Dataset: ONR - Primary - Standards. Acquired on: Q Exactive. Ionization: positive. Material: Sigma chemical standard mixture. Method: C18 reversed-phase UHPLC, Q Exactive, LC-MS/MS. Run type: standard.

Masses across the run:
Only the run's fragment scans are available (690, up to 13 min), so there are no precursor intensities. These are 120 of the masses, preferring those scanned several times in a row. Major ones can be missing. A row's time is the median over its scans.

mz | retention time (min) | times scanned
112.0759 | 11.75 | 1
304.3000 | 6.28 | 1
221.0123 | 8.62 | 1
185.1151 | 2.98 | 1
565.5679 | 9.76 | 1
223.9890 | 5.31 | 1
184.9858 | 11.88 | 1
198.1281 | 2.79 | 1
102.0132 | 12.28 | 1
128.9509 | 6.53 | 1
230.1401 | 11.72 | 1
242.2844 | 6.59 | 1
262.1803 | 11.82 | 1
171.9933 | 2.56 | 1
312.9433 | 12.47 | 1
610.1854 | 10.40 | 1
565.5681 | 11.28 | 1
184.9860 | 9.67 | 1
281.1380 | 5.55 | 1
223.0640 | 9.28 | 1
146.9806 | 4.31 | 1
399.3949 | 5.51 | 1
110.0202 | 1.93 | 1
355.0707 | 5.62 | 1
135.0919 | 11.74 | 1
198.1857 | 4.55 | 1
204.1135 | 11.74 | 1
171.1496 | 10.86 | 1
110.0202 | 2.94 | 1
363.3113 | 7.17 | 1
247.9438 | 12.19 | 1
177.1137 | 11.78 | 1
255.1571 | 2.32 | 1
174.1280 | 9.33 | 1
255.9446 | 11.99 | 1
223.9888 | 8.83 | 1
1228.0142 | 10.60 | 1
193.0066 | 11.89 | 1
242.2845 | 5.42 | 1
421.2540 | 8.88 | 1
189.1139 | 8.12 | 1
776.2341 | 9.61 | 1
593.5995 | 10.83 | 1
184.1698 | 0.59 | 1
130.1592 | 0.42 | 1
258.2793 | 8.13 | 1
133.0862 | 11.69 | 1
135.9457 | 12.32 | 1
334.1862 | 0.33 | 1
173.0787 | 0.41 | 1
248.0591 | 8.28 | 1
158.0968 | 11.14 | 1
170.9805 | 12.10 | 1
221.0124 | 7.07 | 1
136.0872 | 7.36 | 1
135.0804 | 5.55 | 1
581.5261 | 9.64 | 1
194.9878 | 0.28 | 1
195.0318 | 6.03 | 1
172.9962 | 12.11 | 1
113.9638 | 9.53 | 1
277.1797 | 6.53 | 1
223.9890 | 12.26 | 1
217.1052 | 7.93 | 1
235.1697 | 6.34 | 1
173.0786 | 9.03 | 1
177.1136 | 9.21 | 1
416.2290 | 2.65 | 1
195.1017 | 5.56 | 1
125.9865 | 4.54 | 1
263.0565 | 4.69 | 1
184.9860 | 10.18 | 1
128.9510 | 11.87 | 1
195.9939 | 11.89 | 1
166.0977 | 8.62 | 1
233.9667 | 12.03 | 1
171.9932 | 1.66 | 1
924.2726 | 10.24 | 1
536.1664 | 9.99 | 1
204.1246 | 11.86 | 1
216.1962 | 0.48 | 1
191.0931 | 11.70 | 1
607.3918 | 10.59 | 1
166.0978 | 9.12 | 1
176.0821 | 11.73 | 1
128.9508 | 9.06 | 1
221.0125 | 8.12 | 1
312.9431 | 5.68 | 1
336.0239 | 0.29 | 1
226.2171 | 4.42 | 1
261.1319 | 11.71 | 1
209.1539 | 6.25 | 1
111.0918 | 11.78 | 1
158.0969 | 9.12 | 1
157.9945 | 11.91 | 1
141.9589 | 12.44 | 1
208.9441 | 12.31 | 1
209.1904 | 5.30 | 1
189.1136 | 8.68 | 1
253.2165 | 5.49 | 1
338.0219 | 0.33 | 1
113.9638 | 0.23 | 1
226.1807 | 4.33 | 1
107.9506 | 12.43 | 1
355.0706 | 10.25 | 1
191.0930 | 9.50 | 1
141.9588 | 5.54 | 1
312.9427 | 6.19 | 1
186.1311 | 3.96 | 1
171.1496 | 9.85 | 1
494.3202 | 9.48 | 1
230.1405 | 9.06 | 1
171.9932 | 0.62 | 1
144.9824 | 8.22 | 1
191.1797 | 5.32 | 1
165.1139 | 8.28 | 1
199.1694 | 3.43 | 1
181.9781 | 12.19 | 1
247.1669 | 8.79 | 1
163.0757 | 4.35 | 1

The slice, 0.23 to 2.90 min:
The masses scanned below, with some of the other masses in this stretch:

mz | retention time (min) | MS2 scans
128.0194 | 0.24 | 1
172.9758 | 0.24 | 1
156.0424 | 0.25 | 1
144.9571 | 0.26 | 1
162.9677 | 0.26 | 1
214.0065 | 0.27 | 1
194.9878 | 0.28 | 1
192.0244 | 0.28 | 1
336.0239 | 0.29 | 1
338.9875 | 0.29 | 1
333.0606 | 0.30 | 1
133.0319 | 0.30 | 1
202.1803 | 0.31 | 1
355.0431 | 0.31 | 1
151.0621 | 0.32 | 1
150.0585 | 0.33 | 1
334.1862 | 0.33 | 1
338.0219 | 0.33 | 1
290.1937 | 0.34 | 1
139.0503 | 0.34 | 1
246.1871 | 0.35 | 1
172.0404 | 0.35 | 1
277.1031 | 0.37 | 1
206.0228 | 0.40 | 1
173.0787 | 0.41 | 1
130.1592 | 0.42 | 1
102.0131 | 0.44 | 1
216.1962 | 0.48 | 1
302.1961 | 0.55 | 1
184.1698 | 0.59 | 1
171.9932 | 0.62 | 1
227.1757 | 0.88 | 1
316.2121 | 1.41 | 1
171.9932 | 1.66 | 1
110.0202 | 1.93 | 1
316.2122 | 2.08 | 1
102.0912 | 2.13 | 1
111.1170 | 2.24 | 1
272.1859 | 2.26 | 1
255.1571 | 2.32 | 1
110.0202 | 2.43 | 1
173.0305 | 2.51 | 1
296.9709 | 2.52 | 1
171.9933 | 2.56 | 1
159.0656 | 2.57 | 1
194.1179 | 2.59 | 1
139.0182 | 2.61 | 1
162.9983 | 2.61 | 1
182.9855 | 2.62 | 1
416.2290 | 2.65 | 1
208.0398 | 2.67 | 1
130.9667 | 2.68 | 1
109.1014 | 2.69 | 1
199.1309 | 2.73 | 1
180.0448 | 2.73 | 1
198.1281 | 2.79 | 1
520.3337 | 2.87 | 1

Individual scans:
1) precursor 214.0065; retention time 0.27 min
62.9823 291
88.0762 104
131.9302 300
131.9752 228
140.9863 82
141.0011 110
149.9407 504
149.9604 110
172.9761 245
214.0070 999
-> Likely inorganic or metal-containing ion. Estimated probability 0.65.

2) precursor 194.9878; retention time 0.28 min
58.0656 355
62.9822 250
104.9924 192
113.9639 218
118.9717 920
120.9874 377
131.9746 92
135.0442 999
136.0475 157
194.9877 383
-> Precursor loses C2H2O3 to 120.9874. No formula scored well. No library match.

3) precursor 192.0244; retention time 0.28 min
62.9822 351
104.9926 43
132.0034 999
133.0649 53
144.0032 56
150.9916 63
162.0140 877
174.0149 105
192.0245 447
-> Precursor loses H2O to 174.0149, CH2O to 162.0140, C2H4O2 to 132.0034, C5H7NO3 to 62.9822. No formula scored well. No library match.

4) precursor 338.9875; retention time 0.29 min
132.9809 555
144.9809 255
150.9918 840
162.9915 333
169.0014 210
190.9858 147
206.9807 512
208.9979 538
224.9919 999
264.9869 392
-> Likely metal adduct ion. Estimated probability 0.92.

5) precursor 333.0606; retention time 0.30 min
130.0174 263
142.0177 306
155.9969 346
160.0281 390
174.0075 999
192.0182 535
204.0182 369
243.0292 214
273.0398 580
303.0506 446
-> Likely calcium adduct ion: CaC10H17N2O8+. Estimated probability 0.61.

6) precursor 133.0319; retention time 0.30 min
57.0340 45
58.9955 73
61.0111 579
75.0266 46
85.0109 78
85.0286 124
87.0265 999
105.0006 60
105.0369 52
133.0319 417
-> Ion C5H9O2S+, likely [M+H]+ of C5H8O2S; structure open. Estimated probability 0.93.
Assigned peaks:
  133.0319 precursor
  105.0369 C4H9OS+ loss of CO
  105.0006 C3H5O2S+ loss of C2H4
  87.0265 C4H7S+ loss of CH2O2
  85.0286 C4H5O2+ loss of CH4S
  85.0109 C4H5S+ loss of CH4O2
  75.0266 C3H7S+ loss of C2H2O2
  61.0111 C2H5S+ loss of C3H4O2
  58.9955 C2H3S+ loss of C3H6O2
  57.0340 C3H5O+ loss of C2H4OS
Structure candidates for C5H8O2S [M+H]+, most likely first:
  3-methylsulfanyloxolan-2-one, CSC1CCOC1=O, p=25%
  other, p=75%

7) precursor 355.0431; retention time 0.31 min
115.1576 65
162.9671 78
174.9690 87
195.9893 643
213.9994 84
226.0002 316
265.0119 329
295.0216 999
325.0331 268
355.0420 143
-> Precursor loses CH2O to 325.0331, C2H4O2 to 295.0216, C5H7NO3 to 226.0002. No formula scored well. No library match.

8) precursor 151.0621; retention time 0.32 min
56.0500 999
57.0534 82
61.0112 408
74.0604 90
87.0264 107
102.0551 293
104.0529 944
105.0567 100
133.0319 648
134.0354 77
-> [M+H]+ of C5H11NO2S, probably Methionine, CSCCC(N)C(=O)O. The selected precursor is its M+1 isotope peak. Estimated probability 0.84.

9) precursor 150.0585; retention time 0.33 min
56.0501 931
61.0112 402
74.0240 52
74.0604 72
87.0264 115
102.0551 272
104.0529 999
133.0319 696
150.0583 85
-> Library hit: Methionine; C5H11NO2S; [M+H]+; CSCCC(N)C(=O)O. Regioisomers cannot be ruled out by MS2.
Assigned peaks:
  150.0583 precursor
  133.0319 C5H9O2S+ loss of NH3
  104.0529 C4H10NS+ loss of CH2O2
  102.0551 C4H8NO2+ loss of CH4S
  87.0264 C4H7S+ loss of CH5NO2
  74.0604 C3H8NO+ loss of C2H4OS
  74.0240 C2H4NO2+ loss of C3H8S
  61.0112 C2H5S+ loss of C3H7NO2
  56.0501 C3H6N+ loss of C2H6O2S

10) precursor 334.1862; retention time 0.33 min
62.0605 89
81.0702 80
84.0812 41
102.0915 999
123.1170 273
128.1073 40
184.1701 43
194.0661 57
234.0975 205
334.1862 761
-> Tentative composition C15H28NO7+. The call may need more than this one scan. Estimated probability 0.53.
Assigned peaks:
  334.1862 precursor
  234.0975 C9H16NO6+
  194.0661 C6H12NO6+
  184.1701 C11H22NO+
  128.1073 C7H14NO+
  123.1170 C9H15+
  102.0915 C5H12NO+
  84.0812 C5H10N+
  81.0702 C6H9+
  62.0605 C2H8NO+

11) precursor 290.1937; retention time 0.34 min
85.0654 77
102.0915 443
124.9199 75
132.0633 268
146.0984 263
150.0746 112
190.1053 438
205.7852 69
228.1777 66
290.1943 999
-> No formula scored well. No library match.

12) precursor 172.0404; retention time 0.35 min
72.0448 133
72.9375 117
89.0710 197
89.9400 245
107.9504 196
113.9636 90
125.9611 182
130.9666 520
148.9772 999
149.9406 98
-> Appears at about the same time as scan 9, and the two masses fit one molecule, C5H11NO2S, as [M+H]+ there and [M+Na]+ here. So this ion is probably C5H11NNaO2S+.

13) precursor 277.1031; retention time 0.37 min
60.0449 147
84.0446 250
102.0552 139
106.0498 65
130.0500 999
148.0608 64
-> Ion C10H17N2O7+, likely [M+H]+ of C10H16N2O7; structure open. Estimated probability 0.93.
Assigned peaks:
  148.0608 C5H10NO4+
  130.0500 C5H8NO3+
  106.0498 C3H8NO3+
  102.0552 C4H8NO2+
  84.0446 C4H6NO+
  60.0449 C2H6NO+
Structure candidates for C10H16N2O7 [M+H]+, most likely first:
  .gamma.-Glutamyl-L-glutamic Acid, NC(CCC(=O)NC(CCC(=O)O)C(=O)O)C(=O)O, p=16%
  Glu-glu, NC(CCC(=O)O)C(=O)NC(CCC(=O)O)C(=O)O, p=7%
  other, p=77%

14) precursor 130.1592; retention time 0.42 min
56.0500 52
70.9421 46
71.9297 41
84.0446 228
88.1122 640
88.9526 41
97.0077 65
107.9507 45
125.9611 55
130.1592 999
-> Tentative composition C8H20N+. Estimated probability 0.78.
Assigned peaks:
  130.1592 precursor
  88.1122 C5H14N+ loss of C3H6

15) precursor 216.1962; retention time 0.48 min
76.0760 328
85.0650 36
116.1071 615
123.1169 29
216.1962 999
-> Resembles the [M+H]+ spectrum of 4-Hydroxy-1-(2-hydroxyethyl)-2,2,6,6-tetramethylpiperidine (CC1(C)CC(O)CC(C)(C)N1CCO, m/z 202.1802); the precursor differs by +CH2. So [M+H]+ of C12H25NO2. The formula is firmer than the structure.
Assigned peaks:
  216.1962 precursor
  123.1169 C9H15+
  116.1071 C6H14NO+
  85.0650 C5H9O+
  76.0760 C3H10NO+

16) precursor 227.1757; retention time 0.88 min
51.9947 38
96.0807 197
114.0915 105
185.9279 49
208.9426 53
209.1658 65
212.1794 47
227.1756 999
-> The ion is C12H23N2O2+. Estimated probability 0.97.
Assigned peaks:
  227.1756 precursor
  209.1658 C12H21N2O+ loss of H2O
  114.0915 C6H12NO+
  96.0807 C6H10N+
  51.9947 C3O+•

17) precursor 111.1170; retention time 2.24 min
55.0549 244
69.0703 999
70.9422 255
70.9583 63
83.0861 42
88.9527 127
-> The ion is C8H15+. Estimated probability 1.00.
Assigned peaks:
  83.0861 C6H11+ loss of C2H4
  69.0703 C5H9+ loss of C3H6
  55.0549 C4H7+ loss of C4H8

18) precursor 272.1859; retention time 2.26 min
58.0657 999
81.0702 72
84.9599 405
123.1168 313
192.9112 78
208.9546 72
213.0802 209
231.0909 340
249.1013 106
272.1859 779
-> Ion C14H26NO4+, likely [M+H]+ of C14H25NO4; structure open. Estimated probability 0.99. Class: Fatty Acyls.
Assigned peaks:
  272.1859 precursor
  123.1168 C9H15+
  81.0702 C6H9+
  58.0657 C3H8N+
Structure candidates for C14H25NO4 [M+H]+, most likely first:
  CC1(C)CC(OC(=O)CCCC(=O)O)CC(C)(C)N1, p=43%
  COC(=O)CCC(=O)OC1CC(C)(C)NC(C)(C)C1, p=24%
  CC(CC(=O)OC1CC(C)(C)NC(C)(C)C1)C(=O)O, p=10%
  other, p=23%

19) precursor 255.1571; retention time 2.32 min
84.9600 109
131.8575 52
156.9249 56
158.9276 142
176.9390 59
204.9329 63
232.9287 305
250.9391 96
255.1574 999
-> Likely inorganic or metal-containing ion. A better scan would help confirm this. Estimated probability 0.78.

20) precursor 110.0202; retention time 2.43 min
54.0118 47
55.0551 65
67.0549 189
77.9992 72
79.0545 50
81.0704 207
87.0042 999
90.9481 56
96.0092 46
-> No formula scored well. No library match.

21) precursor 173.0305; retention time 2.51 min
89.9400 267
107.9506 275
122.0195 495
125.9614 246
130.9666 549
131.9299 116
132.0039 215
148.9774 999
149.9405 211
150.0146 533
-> Likely inorganic or metal-containing ion. Estimated probability 0.80.

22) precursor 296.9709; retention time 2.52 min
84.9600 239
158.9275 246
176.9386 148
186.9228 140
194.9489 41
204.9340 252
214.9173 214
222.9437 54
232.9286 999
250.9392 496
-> Likely inorganic or metal-containing ion. Estimated probability 0.80.

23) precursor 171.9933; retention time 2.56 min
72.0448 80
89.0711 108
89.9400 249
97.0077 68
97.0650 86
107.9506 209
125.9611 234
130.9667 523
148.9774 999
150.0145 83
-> Likely inorganic or metal-containing ion. Estimated probability 0.80.

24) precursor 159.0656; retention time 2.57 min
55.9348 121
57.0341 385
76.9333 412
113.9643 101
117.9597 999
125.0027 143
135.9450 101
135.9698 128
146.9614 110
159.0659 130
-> Ion C7H11O4+, likely [M+H]+ of C7H10O4; structure open.

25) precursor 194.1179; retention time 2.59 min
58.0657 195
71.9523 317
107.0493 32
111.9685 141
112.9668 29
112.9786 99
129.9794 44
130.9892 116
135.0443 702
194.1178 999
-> Ion C11H16NO2+, likely [M]+ of C11H16NO2; structure open. Estimated probability 0.81.
Assigned peaks:
  194.1178 precursor
  135.0443 C8H7O2+ loss of C3H9N
  107.0493 C7H7O+ loss of C4H9NO
  58.0657 C3H8N+
Structure candidates for C11H16NO2 [M]+, most likely first:
  (4-carboxyphenyl)methyl-trimethylazanium, C[N+](C)(C)Cc1ccc(C(=O)O)cc1, p=48%
  (3-carboxyphenyl)methyl-trimethylazanium, C[N+](C)(C)Cc1cccc(C(=O)O)c1, p=3%
  other, p=49%

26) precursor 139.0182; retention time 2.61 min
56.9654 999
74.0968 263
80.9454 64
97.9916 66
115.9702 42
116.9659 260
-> Likely inorganic or metal-containing ion. Estimated probability 0.80.

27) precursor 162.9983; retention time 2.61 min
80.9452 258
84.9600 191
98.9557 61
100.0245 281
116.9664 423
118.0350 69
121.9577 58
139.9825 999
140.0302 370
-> Likely inorganic or metal-containing ion. Estimated probability 0.80.

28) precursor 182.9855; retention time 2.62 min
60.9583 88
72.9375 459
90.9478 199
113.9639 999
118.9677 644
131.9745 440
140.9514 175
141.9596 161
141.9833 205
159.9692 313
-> Likely inorganic or metal-containing ion. Estimated probability 0.80.

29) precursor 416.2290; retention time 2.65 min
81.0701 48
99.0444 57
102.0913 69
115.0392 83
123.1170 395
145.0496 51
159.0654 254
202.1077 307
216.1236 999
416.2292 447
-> Ion C20H34NO8+, likely [M+H]+ of C20H33NO8; structure open. Estimated probability 0.95.
Assigned peaks:
  416.2292 precursor
  216.1236 C10H18NO4+
  202.1077 C9H16NO4+
  159.0654 C7H11O4+
  145.0496 C6H9O4+
  123.1170 C9H15+
  115.0392 C5H7O3+
  102.0913 C5H12NO+
  99.0444 C5H7O2+
  81.0701 C6H9+

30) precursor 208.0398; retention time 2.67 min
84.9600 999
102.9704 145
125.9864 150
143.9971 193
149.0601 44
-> Likely calcium adduct ion: CaC7H10N3O2+. Estimated probability 0.80.

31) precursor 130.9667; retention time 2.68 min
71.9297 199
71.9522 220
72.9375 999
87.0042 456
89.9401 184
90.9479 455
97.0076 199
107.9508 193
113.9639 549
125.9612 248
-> Likely inorganic or metal-containing ion. Estimated probability 0.80.

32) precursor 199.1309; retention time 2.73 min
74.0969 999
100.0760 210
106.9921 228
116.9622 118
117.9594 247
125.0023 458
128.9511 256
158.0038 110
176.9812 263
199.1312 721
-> No formula scored well. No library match.

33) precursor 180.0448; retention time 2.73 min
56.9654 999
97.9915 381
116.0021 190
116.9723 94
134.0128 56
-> Likely calcium adduct ion: CaC6H10N3O+. Estimated probability 0.94.

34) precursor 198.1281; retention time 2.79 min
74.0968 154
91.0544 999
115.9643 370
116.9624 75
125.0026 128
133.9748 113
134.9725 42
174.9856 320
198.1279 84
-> The ion is C14H16N+. A better scan would help confirm this.

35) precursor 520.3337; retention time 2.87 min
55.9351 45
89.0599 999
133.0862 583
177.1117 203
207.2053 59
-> [M+NH4]+ of C22H46O12, probably undecaethylene glycol, OCCOCCOCCOCCOCCOCCOCCOCCOCCOCCOCCO. Estimated probability 0.89.
Assigned peaks:
  177.1117 C8H17O4+
  133.0862 C6H13O3+
  89.0599 C4H9O2+
Structure candidates for C22H46O12 [M+NH4]+, most likely first:
  undecaethylene glycol, OCCOCCOCCOCCOCCOCCOCCOCCOCCOCCOCCO, p=89%
  other, p=11%

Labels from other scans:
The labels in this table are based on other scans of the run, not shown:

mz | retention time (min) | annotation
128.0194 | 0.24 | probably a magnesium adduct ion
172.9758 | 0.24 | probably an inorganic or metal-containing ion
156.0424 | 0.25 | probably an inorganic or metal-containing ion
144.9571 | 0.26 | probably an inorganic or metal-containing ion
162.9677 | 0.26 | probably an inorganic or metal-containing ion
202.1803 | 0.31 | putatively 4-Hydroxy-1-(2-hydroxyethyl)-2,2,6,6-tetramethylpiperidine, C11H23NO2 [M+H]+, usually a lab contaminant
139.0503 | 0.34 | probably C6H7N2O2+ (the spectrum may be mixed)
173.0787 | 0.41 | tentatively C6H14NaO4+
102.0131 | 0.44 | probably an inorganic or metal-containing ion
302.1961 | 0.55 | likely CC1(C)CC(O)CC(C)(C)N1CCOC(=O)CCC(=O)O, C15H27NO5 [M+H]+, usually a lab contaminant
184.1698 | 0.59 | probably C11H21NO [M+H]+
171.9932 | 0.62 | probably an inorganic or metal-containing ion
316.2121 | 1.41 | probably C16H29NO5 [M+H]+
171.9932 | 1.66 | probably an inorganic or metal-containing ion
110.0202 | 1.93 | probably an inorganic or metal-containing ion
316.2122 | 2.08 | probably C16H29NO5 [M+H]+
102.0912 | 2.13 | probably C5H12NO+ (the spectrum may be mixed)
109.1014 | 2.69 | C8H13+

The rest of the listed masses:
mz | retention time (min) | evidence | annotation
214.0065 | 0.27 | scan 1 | probably an inorganic or metal-containing ion
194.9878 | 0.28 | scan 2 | no label
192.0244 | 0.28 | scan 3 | no label
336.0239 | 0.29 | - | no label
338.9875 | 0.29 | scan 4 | probably a metal adduct ion
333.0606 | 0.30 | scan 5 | probably a calcium adduct ion
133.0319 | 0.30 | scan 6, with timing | probably [M+H-NH3]+ of the molecule that gives 150.0585 (putatively Methionine)
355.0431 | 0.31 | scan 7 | no label
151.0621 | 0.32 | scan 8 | perhaps an isotope peak of C5H12NO2S+
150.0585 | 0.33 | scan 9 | putatively Methionine, C5H11NO2S [M+H]+
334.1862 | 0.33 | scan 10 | tentatively C15H28NO7+
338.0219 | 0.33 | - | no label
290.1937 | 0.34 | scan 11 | no label
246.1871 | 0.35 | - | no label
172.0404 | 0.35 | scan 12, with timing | probably [M+Na]+ of the molecule that gives 150.0585 (putatively Methionine)
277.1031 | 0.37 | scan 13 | probably C10H16N2O7 [M+H]+
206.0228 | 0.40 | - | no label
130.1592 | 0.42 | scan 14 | tentatively C8H20N+
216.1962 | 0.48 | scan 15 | probably C12H25NO2 [M+H]+
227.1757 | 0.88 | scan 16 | C12H23N2O2+
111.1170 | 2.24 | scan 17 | C8H15+
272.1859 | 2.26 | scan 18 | probably C14H25NO4 [M+H]+
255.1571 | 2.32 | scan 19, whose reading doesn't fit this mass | no label
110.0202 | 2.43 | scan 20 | no label
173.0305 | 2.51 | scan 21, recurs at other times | probably an inorganic or metal-containing ion (perhaps background, or a peak's tail)
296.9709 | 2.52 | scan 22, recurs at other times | probably an inorganic or metal-containing ion (perhaps background, or a peak's tail)
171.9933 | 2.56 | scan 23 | probably an inorganic or metal-containing ion
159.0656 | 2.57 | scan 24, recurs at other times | probably C7H10O4 [M+H]+ (perhaps background, or a peak's tail)
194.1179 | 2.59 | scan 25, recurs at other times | probably C11H16NO2 [M]+ (perhaps background, or a peak's tail)
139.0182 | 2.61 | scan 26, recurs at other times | probably an inorganic or metal-containing ion (perhaps background, or a peak's tail)
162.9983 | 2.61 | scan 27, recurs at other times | probably an inorganic or metal-containing ion (perhaps background, or a peak's tail)
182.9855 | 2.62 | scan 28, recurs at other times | probably an inorganic or metal-containing ion (perhaps background, or a peak's tail)
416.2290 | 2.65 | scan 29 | probably C20H33NO8 [M+H]+
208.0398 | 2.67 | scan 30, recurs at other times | probably a calcium adduct ion (perhaps background, or a peak's tail)
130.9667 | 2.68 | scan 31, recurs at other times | probably an inorganic or metal-containing ion (perhaps background, or a peak's tail)
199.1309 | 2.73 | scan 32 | no label
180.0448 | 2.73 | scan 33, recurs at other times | probably a calcium adduct ion (perhaps background, or a peak's tail)
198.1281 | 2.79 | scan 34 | probably C14H16N+
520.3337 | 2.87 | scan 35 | likely undecaethylene glycol, C22H46O12 [M+NH4]+, usually a lab contaminant

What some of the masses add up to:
- At 0.33 min, 3 masses probably come from one molecule, putatively Methionine (C5H11NO2S): 150.0585 [M+H]+, 172.0404 [M+Na]+ and 133.0319 [M+H-NH3]+.